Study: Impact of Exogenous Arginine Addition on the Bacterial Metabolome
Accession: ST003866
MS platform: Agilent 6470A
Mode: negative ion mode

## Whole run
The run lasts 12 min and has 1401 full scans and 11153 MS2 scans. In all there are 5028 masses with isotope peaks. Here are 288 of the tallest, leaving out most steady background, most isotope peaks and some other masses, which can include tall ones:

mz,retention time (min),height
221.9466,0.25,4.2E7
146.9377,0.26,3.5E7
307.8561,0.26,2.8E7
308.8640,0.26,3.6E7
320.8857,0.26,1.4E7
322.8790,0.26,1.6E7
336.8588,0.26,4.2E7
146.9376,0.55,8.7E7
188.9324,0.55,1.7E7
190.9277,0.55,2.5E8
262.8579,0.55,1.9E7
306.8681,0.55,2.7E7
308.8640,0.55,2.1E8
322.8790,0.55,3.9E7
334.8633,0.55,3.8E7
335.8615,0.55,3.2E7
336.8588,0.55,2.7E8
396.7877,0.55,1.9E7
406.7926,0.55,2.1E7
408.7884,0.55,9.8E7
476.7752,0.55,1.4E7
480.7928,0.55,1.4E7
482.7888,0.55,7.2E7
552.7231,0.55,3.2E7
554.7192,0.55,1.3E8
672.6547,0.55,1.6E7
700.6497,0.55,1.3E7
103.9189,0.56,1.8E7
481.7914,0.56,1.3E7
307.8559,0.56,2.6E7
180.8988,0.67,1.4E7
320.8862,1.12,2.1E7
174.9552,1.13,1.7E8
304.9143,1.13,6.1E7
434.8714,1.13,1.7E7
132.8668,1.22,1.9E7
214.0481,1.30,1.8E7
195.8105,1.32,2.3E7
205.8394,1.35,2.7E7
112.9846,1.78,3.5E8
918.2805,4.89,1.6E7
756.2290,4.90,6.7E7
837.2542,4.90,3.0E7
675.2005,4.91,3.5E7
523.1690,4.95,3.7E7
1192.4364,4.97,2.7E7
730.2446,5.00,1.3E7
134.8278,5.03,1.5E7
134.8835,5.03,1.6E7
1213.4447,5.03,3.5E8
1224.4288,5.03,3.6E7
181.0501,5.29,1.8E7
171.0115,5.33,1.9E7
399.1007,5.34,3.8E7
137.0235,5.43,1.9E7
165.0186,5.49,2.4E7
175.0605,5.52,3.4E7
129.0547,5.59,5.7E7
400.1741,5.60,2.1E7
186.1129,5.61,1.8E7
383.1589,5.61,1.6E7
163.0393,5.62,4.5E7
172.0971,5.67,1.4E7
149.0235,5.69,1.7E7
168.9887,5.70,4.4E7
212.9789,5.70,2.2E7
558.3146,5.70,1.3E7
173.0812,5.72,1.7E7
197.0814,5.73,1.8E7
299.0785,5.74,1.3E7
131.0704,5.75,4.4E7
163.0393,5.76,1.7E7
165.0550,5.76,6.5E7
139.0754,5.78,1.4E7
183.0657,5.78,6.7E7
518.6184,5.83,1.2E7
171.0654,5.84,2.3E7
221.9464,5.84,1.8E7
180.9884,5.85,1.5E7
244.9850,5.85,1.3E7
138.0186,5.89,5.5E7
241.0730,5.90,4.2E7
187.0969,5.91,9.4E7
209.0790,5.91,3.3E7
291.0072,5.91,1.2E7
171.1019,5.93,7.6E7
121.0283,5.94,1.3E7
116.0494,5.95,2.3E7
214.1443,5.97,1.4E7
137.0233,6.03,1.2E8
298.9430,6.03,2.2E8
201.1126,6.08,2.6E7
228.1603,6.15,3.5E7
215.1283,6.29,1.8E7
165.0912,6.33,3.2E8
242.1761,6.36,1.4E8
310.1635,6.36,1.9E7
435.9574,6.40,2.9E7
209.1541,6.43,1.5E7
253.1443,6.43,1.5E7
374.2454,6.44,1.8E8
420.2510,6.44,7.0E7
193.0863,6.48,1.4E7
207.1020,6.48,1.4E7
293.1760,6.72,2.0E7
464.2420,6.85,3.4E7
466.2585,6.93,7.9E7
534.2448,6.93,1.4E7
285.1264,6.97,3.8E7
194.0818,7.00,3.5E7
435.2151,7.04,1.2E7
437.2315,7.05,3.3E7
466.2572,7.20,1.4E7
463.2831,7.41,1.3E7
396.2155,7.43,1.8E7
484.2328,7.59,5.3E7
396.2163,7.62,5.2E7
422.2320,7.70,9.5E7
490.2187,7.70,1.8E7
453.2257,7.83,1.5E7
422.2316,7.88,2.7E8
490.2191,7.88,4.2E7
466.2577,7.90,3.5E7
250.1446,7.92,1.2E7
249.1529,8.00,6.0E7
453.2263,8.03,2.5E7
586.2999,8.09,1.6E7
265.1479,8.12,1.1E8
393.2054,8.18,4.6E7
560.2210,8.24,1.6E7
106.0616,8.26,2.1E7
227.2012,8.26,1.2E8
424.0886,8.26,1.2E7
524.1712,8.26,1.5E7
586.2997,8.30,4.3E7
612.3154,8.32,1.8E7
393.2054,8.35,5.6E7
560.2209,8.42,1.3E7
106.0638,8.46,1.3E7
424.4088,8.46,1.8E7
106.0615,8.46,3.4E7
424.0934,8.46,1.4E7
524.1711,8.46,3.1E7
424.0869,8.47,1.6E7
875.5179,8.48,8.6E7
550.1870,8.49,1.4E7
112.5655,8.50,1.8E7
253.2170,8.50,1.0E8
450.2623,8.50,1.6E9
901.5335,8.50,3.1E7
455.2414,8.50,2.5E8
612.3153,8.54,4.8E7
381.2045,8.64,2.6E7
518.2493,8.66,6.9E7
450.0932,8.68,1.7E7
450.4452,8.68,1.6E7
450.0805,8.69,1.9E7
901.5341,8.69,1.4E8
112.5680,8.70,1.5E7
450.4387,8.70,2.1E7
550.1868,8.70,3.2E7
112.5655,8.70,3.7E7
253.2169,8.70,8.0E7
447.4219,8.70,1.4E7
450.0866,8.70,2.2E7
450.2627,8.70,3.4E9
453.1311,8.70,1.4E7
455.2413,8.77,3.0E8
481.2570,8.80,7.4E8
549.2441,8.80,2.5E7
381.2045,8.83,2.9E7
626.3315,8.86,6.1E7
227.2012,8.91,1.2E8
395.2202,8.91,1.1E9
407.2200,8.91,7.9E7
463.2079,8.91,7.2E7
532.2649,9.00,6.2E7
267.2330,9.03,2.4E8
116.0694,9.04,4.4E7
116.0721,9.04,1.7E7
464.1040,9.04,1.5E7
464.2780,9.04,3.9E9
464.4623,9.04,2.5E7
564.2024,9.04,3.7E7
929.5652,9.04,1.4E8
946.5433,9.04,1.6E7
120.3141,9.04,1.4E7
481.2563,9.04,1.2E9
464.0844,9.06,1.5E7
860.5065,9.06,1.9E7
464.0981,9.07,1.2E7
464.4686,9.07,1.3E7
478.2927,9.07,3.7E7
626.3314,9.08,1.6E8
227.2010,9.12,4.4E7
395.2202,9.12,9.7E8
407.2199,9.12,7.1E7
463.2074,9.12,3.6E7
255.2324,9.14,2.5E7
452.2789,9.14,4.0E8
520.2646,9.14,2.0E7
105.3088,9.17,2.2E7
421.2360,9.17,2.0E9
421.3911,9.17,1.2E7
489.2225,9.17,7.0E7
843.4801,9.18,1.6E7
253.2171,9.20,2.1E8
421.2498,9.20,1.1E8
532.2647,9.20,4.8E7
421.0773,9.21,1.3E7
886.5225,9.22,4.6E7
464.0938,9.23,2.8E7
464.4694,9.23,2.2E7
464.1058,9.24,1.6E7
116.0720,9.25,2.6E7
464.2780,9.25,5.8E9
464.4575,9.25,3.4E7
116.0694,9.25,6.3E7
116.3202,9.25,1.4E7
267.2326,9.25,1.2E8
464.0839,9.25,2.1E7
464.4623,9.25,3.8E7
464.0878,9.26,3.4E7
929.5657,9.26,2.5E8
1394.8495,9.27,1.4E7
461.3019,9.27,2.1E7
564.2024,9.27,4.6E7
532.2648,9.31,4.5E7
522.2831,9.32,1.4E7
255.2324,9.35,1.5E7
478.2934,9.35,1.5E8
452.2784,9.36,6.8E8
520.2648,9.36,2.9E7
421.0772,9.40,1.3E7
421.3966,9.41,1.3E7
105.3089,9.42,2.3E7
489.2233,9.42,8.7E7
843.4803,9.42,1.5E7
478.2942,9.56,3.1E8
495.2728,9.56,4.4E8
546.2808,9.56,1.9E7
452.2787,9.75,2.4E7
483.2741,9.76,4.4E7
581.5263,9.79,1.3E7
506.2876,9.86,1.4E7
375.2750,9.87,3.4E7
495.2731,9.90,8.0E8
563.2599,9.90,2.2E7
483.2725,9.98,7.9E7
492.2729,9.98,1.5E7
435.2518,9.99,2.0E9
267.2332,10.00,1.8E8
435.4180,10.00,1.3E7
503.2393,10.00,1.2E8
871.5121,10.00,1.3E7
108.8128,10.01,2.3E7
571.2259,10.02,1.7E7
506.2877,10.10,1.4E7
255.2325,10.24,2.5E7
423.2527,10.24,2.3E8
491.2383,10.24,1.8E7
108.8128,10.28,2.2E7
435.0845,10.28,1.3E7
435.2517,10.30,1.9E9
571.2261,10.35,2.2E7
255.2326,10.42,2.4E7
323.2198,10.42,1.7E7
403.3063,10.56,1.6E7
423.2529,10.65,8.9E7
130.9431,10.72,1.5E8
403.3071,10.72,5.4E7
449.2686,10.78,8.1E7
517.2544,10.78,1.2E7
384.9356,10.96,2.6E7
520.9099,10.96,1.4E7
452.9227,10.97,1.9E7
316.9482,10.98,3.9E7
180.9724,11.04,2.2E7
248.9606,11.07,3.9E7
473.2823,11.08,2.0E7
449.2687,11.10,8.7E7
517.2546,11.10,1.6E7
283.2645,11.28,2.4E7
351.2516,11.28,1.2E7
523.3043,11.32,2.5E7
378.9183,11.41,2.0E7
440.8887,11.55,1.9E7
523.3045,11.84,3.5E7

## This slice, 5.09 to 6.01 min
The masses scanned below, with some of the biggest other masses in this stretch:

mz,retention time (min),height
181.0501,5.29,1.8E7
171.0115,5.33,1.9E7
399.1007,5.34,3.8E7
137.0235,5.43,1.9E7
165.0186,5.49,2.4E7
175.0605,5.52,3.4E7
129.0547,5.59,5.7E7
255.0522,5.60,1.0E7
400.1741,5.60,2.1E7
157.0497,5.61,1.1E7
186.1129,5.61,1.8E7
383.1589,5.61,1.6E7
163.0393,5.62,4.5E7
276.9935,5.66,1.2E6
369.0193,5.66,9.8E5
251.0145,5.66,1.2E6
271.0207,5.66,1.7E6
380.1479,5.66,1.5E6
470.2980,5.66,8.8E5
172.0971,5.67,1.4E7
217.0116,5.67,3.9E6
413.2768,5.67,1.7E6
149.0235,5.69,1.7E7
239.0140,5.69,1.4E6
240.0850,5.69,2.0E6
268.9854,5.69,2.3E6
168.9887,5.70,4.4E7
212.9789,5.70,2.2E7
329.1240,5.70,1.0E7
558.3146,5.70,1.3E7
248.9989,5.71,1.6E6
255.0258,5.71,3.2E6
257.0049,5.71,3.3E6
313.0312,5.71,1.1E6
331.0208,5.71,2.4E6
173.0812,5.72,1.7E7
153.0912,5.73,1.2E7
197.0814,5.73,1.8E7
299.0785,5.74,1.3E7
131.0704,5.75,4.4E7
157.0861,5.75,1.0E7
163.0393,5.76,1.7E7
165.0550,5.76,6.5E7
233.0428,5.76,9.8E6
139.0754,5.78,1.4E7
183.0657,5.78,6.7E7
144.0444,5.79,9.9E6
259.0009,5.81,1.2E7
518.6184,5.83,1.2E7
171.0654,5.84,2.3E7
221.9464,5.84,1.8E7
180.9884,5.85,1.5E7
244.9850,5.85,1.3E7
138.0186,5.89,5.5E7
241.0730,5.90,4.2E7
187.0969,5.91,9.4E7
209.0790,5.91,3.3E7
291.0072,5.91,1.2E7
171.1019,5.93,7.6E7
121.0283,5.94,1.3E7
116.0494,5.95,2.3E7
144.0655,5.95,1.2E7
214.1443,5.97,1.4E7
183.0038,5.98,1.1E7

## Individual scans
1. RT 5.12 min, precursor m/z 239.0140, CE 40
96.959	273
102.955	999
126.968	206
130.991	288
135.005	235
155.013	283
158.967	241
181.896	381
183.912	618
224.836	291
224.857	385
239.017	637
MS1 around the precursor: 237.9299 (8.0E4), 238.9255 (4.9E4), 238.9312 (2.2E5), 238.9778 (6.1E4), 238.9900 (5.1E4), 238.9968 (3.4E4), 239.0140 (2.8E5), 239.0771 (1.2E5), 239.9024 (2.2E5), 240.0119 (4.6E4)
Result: Likely inorganic or metal-containing ion. The spectrum may be mixed.

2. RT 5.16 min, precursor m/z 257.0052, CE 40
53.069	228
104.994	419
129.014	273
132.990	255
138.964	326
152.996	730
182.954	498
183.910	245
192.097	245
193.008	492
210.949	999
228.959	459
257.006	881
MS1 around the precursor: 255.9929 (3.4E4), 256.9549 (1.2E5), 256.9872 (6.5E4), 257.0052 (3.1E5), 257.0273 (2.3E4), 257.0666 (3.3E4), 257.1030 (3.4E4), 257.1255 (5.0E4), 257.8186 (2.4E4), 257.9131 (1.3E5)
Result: Ion formula probably C6H4F7O3-. A better scan would help confirm this. The spectrum may be mixed.

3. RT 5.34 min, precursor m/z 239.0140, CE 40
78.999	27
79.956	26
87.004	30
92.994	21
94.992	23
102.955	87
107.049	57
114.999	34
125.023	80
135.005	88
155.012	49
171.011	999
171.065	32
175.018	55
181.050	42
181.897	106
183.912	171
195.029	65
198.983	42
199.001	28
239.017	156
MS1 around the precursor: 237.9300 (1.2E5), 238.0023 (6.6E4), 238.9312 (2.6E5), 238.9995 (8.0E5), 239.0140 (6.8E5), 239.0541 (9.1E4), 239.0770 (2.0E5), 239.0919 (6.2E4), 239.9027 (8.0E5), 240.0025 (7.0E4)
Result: Formula candidates: C7H12O5PS- 0.18. The spectrum may be mixed.

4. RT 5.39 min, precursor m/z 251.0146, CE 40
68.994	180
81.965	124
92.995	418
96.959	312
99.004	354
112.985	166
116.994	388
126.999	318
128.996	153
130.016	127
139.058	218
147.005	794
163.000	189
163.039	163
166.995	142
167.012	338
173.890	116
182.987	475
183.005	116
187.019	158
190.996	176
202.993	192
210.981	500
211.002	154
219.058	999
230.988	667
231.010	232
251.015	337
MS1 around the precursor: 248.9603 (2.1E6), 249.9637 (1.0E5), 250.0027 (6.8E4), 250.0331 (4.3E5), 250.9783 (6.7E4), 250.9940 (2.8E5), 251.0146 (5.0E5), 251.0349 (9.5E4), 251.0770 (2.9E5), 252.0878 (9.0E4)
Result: Ion formula probably C9H6F3O5-. Another ion of the same compound would help confirm this. The spectrum may be mixed.

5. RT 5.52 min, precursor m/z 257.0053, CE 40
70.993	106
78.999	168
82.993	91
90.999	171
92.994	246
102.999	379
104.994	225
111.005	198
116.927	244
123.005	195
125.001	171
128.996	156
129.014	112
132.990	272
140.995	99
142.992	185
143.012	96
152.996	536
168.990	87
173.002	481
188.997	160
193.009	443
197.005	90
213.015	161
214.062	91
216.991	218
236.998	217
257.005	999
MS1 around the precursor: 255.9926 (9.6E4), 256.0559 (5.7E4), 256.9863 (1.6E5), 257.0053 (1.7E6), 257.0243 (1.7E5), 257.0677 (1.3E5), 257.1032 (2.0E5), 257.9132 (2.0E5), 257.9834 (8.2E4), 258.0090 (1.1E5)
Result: Ion formula probably C6H4F7O3-.
Assigned peaks: 257.005 = C6H4F7O3- precursor; 236.998 = C6H3F6O3- loss of HF; 213.015 = C5H4F7O- loss of CO2; 197.005 = C4H3F6O2- loss of C2HFO; 193.009 = C5H3F6O- loss of CHFO2; 188.997 = C5H2F5O2- loss of CH2F2O; 173.002 = C5H2F5O- loss of CH2F2O2; 143.012 = C4H3F4O-; 142.992 = C4F5-; 132.990 = C5F3O-; 129.014 = C6H3F2O-; 123.005 = C4H2F3O-; 104.994 = C4F3-; 102.999 = C4HF2O-; 92.994 = C3F3-; 82.993 = C4FO-; 70.993 = C3FO-

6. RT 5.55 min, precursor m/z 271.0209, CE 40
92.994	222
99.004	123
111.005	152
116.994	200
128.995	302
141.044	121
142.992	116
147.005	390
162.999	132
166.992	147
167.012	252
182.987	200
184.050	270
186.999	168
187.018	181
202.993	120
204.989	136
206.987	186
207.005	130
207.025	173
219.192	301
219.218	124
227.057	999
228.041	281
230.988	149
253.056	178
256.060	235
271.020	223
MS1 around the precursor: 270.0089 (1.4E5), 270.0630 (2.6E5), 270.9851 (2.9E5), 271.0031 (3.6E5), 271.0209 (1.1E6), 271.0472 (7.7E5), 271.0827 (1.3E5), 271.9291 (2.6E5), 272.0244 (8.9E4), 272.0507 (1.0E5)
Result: Ion formula probably C7H6F7O3-. Another ion of the same compound would help confirm this. The spectrum may be mixed.
Assigned peaks: 271.020 = C7H6F7O3- precursor; 230.988 = C4H2F7O3- loss of C3H4; 207.025 = C6H5F6O- loss of CHFO2; 207.005 = C6H2F7- loss of CH2O2 + H2O; 206.987 = C5HF6O2- loss of C2H5FO; 204.989 = C6F7-; 187.018 = C6H4F5O- loss of CH2F2O2; 162.999 = C4HF6-; 147.005 = C6H2F3O-; 116.994 = C5F3-; 99.004 = C5HF2-; 92.994 = C3F3-

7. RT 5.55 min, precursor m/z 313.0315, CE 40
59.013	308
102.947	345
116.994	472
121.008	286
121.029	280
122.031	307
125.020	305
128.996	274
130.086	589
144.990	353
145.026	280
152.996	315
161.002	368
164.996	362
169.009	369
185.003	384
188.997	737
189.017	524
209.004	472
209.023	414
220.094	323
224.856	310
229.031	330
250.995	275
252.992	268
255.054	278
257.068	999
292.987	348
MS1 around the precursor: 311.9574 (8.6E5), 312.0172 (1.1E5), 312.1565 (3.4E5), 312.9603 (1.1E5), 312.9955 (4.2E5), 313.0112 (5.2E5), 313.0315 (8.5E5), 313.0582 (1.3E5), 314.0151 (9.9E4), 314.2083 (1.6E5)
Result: Unknown. The spectrum may be mixed.

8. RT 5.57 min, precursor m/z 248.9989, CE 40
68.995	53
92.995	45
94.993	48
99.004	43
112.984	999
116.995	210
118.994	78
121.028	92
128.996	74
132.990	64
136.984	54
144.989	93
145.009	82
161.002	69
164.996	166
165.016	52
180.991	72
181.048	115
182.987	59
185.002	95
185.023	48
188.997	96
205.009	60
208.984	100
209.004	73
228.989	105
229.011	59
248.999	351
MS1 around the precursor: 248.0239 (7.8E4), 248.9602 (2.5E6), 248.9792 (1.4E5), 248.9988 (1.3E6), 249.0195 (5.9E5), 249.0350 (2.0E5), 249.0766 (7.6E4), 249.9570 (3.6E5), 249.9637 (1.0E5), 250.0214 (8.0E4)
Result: Ion formula probably C7H3F6O3-. A better scan would help confirm this. The spectrum may be mixed.
Assigned peaks: 248.999 = C7H3F6O3- precursor; 205.009 = C6H3F6O- loss of CO2; 188.997 = C5H2F5O2- loss of C2HFO; 145.009 = C4H2F5-; 136.984 = C4F3O2-; 132.990 = C5F3O-; 118.994 = C4HF2O2-; 116.995 = C5F3-; 112.984 = C2F3O2-; 99.004 = C5HF2-; 92.995 = C3F3-; 68.995 = CF3-

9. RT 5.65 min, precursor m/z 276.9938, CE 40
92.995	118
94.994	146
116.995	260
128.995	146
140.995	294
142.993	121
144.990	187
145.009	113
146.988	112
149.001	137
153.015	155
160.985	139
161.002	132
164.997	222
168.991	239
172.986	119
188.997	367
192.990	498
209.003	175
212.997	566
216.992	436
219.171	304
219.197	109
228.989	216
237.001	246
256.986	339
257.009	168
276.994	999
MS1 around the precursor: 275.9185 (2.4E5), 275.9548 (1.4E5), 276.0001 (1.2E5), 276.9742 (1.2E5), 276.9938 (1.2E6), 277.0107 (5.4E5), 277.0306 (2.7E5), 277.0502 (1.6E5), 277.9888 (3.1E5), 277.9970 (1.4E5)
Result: Ion formula probably C11H5F4O2S-. The spectrum may be mixed.
Assigned peaks: 276.994 = C11H5F4O2S- precursor; 256.986 = C11H4F3O2S- loss of HF; 161.002 = C7HF4-; 116.995 = C5F3-; 92.995 = C3F3-

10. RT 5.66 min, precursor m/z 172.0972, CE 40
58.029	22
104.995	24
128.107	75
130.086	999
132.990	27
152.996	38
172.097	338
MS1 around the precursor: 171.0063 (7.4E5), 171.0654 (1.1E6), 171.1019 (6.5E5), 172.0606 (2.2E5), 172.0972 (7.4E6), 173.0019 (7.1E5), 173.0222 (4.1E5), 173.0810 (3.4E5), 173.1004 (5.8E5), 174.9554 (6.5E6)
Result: [M-H]- of C8H15NO3; a weak lead is N-acetyl-l-leucine, CC(=O)NC(CC(C)C)C(=O)O or something close to it. Class: Carboxylic acids and derivatives.
Assigned peaks: 172.097 = C8H14NO3- precursor; 130.086 = C6H12NO2- loss of C2H2O; 128.107 = C7H14NO- loss of CO2

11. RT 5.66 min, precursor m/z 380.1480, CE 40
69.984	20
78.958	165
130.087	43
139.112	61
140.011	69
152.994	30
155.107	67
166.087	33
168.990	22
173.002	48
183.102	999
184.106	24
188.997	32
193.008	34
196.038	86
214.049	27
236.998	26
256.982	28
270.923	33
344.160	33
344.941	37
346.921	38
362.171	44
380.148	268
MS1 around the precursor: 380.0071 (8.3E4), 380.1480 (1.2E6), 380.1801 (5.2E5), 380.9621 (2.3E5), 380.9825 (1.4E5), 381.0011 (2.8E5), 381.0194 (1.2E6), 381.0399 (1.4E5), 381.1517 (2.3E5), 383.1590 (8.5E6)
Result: Formula candidates: C15H27NO8P- 0.25.

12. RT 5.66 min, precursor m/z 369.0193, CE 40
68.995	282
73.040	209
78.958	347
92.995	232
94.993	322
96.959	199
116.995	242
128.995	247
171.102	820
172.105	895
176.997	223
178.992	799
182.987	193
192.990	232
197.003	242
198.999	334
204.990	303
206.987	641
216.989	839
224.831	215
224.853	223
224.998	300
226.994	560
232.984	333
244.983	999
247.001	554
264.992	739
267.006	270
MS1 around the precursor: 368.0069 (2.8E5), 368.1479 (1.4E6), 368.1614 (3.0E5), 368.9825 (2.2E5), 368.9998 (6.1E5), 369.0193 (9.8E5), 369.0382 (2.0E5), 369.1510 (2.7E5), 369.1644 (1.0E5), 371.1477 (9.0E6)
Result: Unknown. The spectrum may be mixed.

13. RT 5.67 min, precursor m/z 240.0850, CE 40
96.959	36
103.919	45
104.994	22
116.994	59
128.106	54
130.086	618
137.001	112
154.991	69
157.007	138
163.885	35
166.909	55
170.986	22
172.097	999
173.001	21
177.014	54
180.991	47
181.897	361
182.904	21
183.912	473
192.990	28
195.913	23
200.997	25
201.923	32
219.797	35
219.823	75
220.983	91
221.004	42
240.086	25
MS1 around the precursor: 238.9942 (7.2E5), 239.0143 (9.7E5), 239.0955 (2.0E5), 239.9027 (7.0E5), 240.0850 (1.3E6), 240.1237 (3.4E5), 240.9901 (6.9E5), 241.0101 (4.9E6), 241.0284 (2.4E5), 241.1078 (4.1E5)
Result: Elutes with scan 10, and together they fit one molecule, C8H15NO3, as [M-H]- there and [M-H+HCOONa]- here. That would make the ion C9H15NNaO5-.
Assigned peaks: 240.086 = C9H15NNaO5- precursor; 172.097 = C8H14NO3- loss of CHNaO2; 130.086 = C6H12NO2-; 128.106 = C7H14NO-

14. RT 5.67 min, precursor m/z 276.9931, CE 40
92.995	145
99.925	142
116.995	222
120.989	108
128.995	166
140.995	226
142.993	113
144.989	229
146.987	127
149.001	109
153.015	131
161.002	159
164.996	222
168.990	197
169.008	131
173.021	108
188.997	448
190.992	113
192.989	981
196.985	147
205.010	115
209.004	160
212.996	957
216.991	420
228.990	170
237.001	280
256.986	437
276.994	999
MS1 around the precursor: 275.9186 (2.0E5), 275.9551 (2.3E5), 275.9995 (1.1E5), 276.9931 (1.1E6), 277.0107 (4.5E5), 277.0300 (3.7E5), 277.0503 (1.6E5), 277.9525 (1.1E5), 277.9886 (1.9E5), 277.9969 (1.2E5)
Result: Ion formula probably C11H5F4O2S-. The spectrum may be mixed.
Assigned peaks: 276.994 = C11H5F4O2S- precursor; 256.986 = C11H4F3O2S- loss of HF; 161.002 = C7HF4-; 120.989 = C4F3O-; 116.995 = C5F3-; 92.995 = C3F3-

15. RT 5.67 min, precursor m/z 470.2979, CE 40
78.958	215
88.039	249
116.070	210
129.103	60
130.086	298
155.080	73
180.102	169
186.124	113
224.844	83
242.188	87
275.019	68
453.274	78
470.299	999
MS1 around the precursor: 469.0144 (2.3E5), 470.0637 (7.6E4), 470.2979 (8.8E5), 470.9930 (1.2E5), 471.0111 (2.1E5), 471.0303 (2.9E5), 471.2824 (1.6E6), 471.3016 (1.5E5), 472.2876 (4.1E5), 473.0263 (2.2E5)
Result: No annotation.

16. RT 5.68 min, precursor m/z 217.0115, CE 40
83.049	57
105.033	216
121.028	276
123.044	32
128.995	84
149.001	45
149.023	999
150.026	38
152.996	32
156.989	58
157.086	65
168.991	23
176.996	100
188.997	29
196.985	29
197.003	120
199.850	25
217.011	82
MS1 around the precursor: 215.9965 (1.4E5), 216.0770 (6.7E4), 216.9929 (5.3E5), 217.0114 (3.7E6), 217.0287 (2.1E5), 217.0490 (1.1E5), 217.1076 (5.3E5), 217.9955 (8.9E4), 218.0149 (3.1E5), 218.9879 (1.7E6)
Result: Ion formula probably C9H6NaO5-. Another ion of the same compound would help confirm this.
Assigned peaks: 217.011 = C9H6NaO5- precursor; 149.023 = C8H5O3- loss of CHNaO2; 121.028 = C7H5O2- loss of C2HNaO3

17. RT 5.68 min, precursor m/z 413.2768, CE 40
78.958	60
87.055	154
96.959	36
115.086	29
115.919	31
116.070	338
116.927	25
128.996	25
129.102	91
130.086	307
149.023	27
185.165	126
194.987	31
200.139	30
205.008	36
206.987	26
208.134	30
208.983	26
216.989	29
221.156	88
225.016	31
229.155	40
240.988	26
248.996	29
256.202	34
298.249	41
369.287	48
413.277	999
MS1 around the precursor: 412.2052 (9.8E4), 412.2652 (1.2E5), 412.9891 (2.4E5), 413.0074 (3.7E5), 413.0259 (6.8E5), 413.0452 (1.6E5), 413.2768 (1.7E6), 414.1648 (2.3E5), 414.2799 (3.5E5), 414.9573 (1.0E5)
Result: Mass differences fit CO2 to 369.287. Formula candidates: C20H37N4O5- 0.10.

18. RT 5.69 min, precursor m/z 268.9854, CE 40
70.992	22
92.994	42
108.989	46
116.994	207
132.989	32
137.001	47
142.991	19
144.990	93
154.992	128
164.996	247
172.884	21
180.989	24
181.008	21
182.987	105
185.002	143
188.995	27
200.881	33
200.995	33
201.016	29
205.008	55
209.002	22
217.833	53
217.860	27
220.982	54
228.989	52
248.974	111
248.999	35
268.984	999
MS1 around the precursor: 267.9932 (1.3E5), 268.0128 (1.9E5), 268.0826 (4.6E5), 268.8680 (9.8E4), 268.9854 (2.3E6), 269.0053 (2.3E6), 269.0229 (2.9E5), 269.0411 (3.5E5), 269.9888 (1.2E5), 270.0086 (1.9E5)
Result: Mass differences fit C3H2O3 to 182.987. The spectrum may be mixed.

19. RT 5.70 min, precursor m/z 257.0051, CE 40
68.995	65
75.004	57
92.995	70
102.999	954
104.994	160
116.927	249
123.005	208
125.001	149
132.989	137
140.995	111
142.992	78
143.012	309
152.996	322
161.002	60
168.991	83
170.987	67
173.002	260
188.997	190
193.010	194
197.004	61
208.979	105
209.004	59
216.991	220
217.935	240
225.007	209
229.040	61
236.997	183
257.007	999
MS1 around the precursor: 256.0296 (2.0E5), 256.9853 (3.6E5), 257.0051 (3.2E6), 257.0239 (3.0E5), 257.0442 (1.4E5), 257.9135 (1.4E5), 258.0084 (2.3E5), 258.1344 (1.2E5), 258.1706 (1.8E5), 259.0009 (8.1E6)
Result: Ion formula probably C6H4F7O3-. A better scan would help confirm this.
Assigned peaks: 257.007 = C6H4F7O3- precursor; 236.997 = C6H3F6O3- loss of HF; 209.004 = C5H3F6O2- loss of CHFO; 197.004 = C4H3F6O2- loss of C2HFO; 193.010 = C5H3F6O- loss of CHFO2; 188.997 = C5H2F5O2- loss of CH2F2O; 173.002 = C5H2F5O- loss of CH2F2O2; 161.002 = C4H2F5O- loss of C2H2F2O2; 143.012 = C4H3F4O-; 142.992 = C4F5-; 132.989 = C5F3O-; 123.005 = C4H2F3O-; 104.994 = C4F3-; 102.999 = C4HF2O-; 92.995 = C3F3-; 75.004 = C3HF2-; 68.995 = CF3-

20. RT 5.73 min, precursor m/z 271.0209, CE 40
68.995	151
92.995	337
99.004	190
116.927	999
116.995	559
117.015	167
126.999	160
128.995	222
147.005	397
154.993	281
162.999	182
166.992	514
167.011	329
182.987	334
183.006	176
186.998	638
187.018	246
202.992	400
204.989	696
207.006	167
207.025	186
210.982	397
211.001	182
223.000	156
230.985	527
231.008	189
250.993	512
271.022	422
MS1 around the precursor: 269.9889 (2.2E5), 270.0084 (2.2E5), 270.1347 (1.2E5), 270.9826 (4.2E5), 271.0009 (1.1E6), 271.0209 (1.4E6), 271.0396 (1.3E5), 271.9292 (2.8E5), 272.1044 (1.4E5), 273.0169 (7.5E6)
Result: The ion is C7H6F7O3-. Another ion of the same compound would help confirm this. The spectrum may be mixed.
Assigned peaks: 271.022 = C7H6F7O3- precursor; 223.000 = C6H2F7O- loss of CH4O2; 211.001 = C5H2F7O- loss of C2H4O2; 210.982 = C4HF6O3- loss of C3H5F; 207.025 = C6H5F6O- loss of CHFO2; 207.006 = C6H2F7- loss of CH2O2 + H2O; 204.989 = C6F7-; 187.018 = C6H4F5O- loss of CH2F2O2; 167.011 = C6H3F4O-; 162.999 = C4HF6-; 147.005 = C6H2F3O-; 117.015 = C5H3F2O-; 116.995 = C5F3-; 99.004 = C5HF2-; 92.995 = C3F3-; 68.995 = CF3-

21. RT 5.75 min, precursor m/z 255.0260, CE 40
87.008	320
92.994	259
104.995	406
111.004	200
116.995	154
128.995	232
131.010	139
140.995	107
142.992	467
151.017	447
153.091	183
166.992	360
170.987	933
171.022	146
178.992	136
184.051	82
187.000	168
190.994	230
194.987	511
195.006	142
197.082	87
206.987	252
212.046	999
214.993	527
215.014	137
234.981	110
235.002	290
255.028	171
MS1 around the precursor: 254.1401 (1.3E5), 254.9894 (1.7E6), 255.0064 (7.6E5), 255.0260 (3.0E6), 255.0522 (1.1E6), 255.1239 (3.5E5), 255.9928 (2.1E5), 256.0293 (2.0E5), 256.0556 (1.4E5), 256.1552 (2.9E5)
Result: Unassigned. The spectrum may be mixed.

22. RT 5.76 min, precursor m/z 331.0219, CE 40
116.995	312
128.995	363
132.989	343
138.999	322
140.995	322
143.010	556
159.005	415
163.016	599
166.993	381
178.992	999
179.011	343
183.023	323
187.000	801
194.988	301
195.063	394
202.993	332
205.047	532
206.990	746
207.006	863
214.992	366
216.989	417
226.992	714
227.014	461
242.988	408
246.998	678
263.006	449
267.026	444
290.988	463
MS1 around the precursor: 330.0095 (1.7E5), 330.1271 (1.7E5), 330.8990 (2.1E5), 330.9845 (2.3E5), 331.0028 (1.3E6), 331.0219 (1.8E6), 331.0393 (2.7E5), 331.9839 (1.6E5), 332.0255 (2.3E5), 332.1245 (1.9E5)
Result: Formula candidates: C11H11N2O8S- 0.26. The spectrum may be mixed.

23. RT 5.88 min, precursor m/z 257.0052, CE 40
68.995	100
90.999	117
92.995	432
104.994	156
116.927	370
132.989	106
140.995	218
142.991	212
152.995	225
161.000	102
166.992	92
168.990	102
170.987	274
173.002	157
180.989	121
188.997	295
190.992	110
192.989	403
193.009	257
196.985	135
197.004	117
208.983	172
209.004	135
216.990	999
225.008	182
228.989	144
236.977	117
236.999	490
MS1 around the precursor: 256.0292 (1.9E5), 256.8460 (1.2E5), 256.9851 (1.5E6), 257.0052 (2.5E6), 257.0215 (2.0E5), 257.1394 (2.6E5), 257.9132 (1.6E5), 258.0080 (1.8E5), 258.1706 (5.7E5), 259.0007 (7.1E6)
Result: Mass differences fit HF to 236.999, C2H4O2 to 196.985, CH2O2 + H2O to 192.989.

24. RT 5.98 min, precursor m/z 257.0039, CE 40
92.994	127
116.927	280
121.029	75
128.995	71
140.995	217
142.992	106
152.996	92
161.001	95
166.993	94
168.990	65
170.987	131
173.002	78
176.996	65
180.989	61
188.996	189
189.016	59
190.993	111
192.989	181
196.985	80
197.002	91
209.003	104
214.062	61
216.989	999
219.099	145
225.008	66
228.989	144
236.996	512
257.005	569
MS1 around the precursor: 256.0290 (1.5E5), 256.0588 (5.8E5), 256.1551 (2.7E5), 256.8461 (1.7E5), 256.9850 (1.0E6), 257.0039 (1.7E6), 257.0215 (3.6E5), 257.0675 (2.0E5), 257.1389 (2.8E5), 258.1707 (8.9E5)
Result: Mass differences fit HF to 236.996. The spectrum may be mixed.

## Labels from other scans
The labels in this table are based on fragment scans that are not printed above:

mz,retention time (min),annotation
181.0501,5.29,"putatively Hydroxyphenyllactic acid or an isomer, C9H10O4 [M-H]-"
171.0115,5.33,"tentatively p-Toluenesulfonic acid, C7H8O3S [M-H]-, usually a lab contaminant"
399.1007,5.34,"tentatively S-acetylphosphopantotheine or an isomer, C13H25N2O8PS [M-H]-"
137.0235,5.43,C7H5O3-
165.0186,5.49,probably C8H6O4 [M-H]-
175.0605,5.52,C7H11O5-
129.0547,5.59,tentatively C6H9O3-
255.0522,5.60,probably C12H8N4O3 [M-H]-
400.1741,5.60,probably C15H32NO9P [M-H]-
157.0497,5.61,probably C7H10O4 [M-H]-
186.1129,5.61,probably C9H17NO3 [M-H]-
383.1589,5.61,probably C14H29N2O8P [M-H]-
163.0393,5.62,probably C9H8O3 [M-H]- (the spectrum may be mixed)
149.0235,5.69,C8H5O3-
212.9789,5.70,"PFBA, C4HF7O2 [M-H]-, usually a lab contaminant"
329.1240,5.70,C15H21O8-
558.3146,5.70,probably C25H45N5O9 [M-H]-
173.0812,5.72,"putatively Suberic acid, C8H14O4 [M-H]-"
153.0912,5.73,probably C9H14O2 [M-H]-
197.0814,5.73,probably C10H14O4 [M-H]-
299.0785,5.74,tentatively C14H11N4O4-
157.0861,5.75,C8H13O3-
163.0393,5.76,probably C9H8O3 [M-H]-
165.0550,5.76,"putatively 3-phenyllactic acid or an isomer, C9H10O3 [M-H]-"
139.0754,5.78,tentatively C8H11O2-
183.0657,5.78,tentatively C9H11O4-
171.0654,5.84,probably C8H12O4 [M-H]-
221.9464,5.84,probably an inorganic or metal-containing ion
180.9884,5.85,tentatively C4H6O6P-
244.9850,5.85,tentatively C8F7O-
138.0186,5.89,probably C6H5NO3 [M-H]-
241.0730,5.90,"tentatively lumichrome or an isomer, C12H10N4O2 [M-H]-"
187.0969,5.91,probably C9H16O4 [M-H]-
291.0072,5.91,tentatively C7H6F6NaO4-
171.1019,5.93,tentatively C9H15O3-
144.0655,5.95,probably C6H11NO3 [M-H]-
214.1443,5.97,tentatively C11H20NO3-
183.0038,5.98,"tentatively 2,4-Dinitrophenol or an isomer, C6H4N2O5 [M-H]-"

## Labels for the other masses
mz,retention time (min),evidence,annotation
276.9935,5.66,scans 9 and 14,tentatively C11H5F4O2S- (the spectrum may be mixed)
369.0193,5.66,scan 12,not assigned
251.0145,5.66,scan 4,tentatively C9H6F3O5- (the spectrum may be mixed)
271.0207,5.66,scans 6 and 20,tentatively C7H6F7O3- (the spectrum may be mixed)
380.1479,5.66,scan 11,not assigned
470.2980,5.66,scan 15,not assigned
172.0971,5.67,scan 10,"tentatively N-acetyl-l-leucine or an isomer, C8H15NO3 [M-H]-"
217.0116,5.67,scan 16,tentatively C9H6NaO5-
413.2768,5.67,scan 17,not assigned
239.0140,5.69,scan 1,probably an inorganic or metal-containing ion
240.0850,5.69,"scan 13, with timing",probably [M-H+HCOONa]- of the molecule that gives 172.0971 (tentatively N-acetyl-l-leucine or an isomer)
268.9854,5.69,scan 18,not assigned
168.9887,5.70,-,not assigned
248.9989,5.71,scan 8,tentatively C7H3F6O3- (the spectrum may be mixed)
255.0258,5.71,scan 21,not assigned
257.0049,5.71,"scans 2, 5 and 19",tentatively C6H4F7O3- (the spectrum may be mixed)
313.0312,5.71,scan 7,not assigned
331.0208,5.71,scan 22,not assigned
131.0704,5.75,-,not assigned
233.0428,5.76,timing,probably [M-H+HCOONa]- of the molecule that gives 165.0550 (putatively 3-phenyllactic acid or an isomer)
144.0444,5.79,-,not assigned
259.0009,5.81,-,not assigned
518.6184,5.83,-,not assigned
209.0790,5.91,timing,probably [M+Na-2H]- of the molecule that gives 187.0969 (C9H16O4)
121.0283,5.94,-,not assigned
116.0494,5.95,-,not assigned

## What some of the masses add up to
- At 5.67 min, 2 masses probably come from one molecule, tentatively N-acetyl-l-leucine or an isomer (C8H15NO3): 172.0971 [M-H]- and 240.0850 [M-H+HCOONa]-.
- At 5.76 min, 2 masses probably come from one molecule, putatively 3-phenyllactic acid or an isomer (C9H10O3): 165.0550 [M-H]- and 233.0428 [M-H+HCOONa]-.
- At 5.91 min, 2 masses probably come from one molecule, C9H16O4: 187.0969 [M-H]- and 209.0790 [M+Na-2H]-.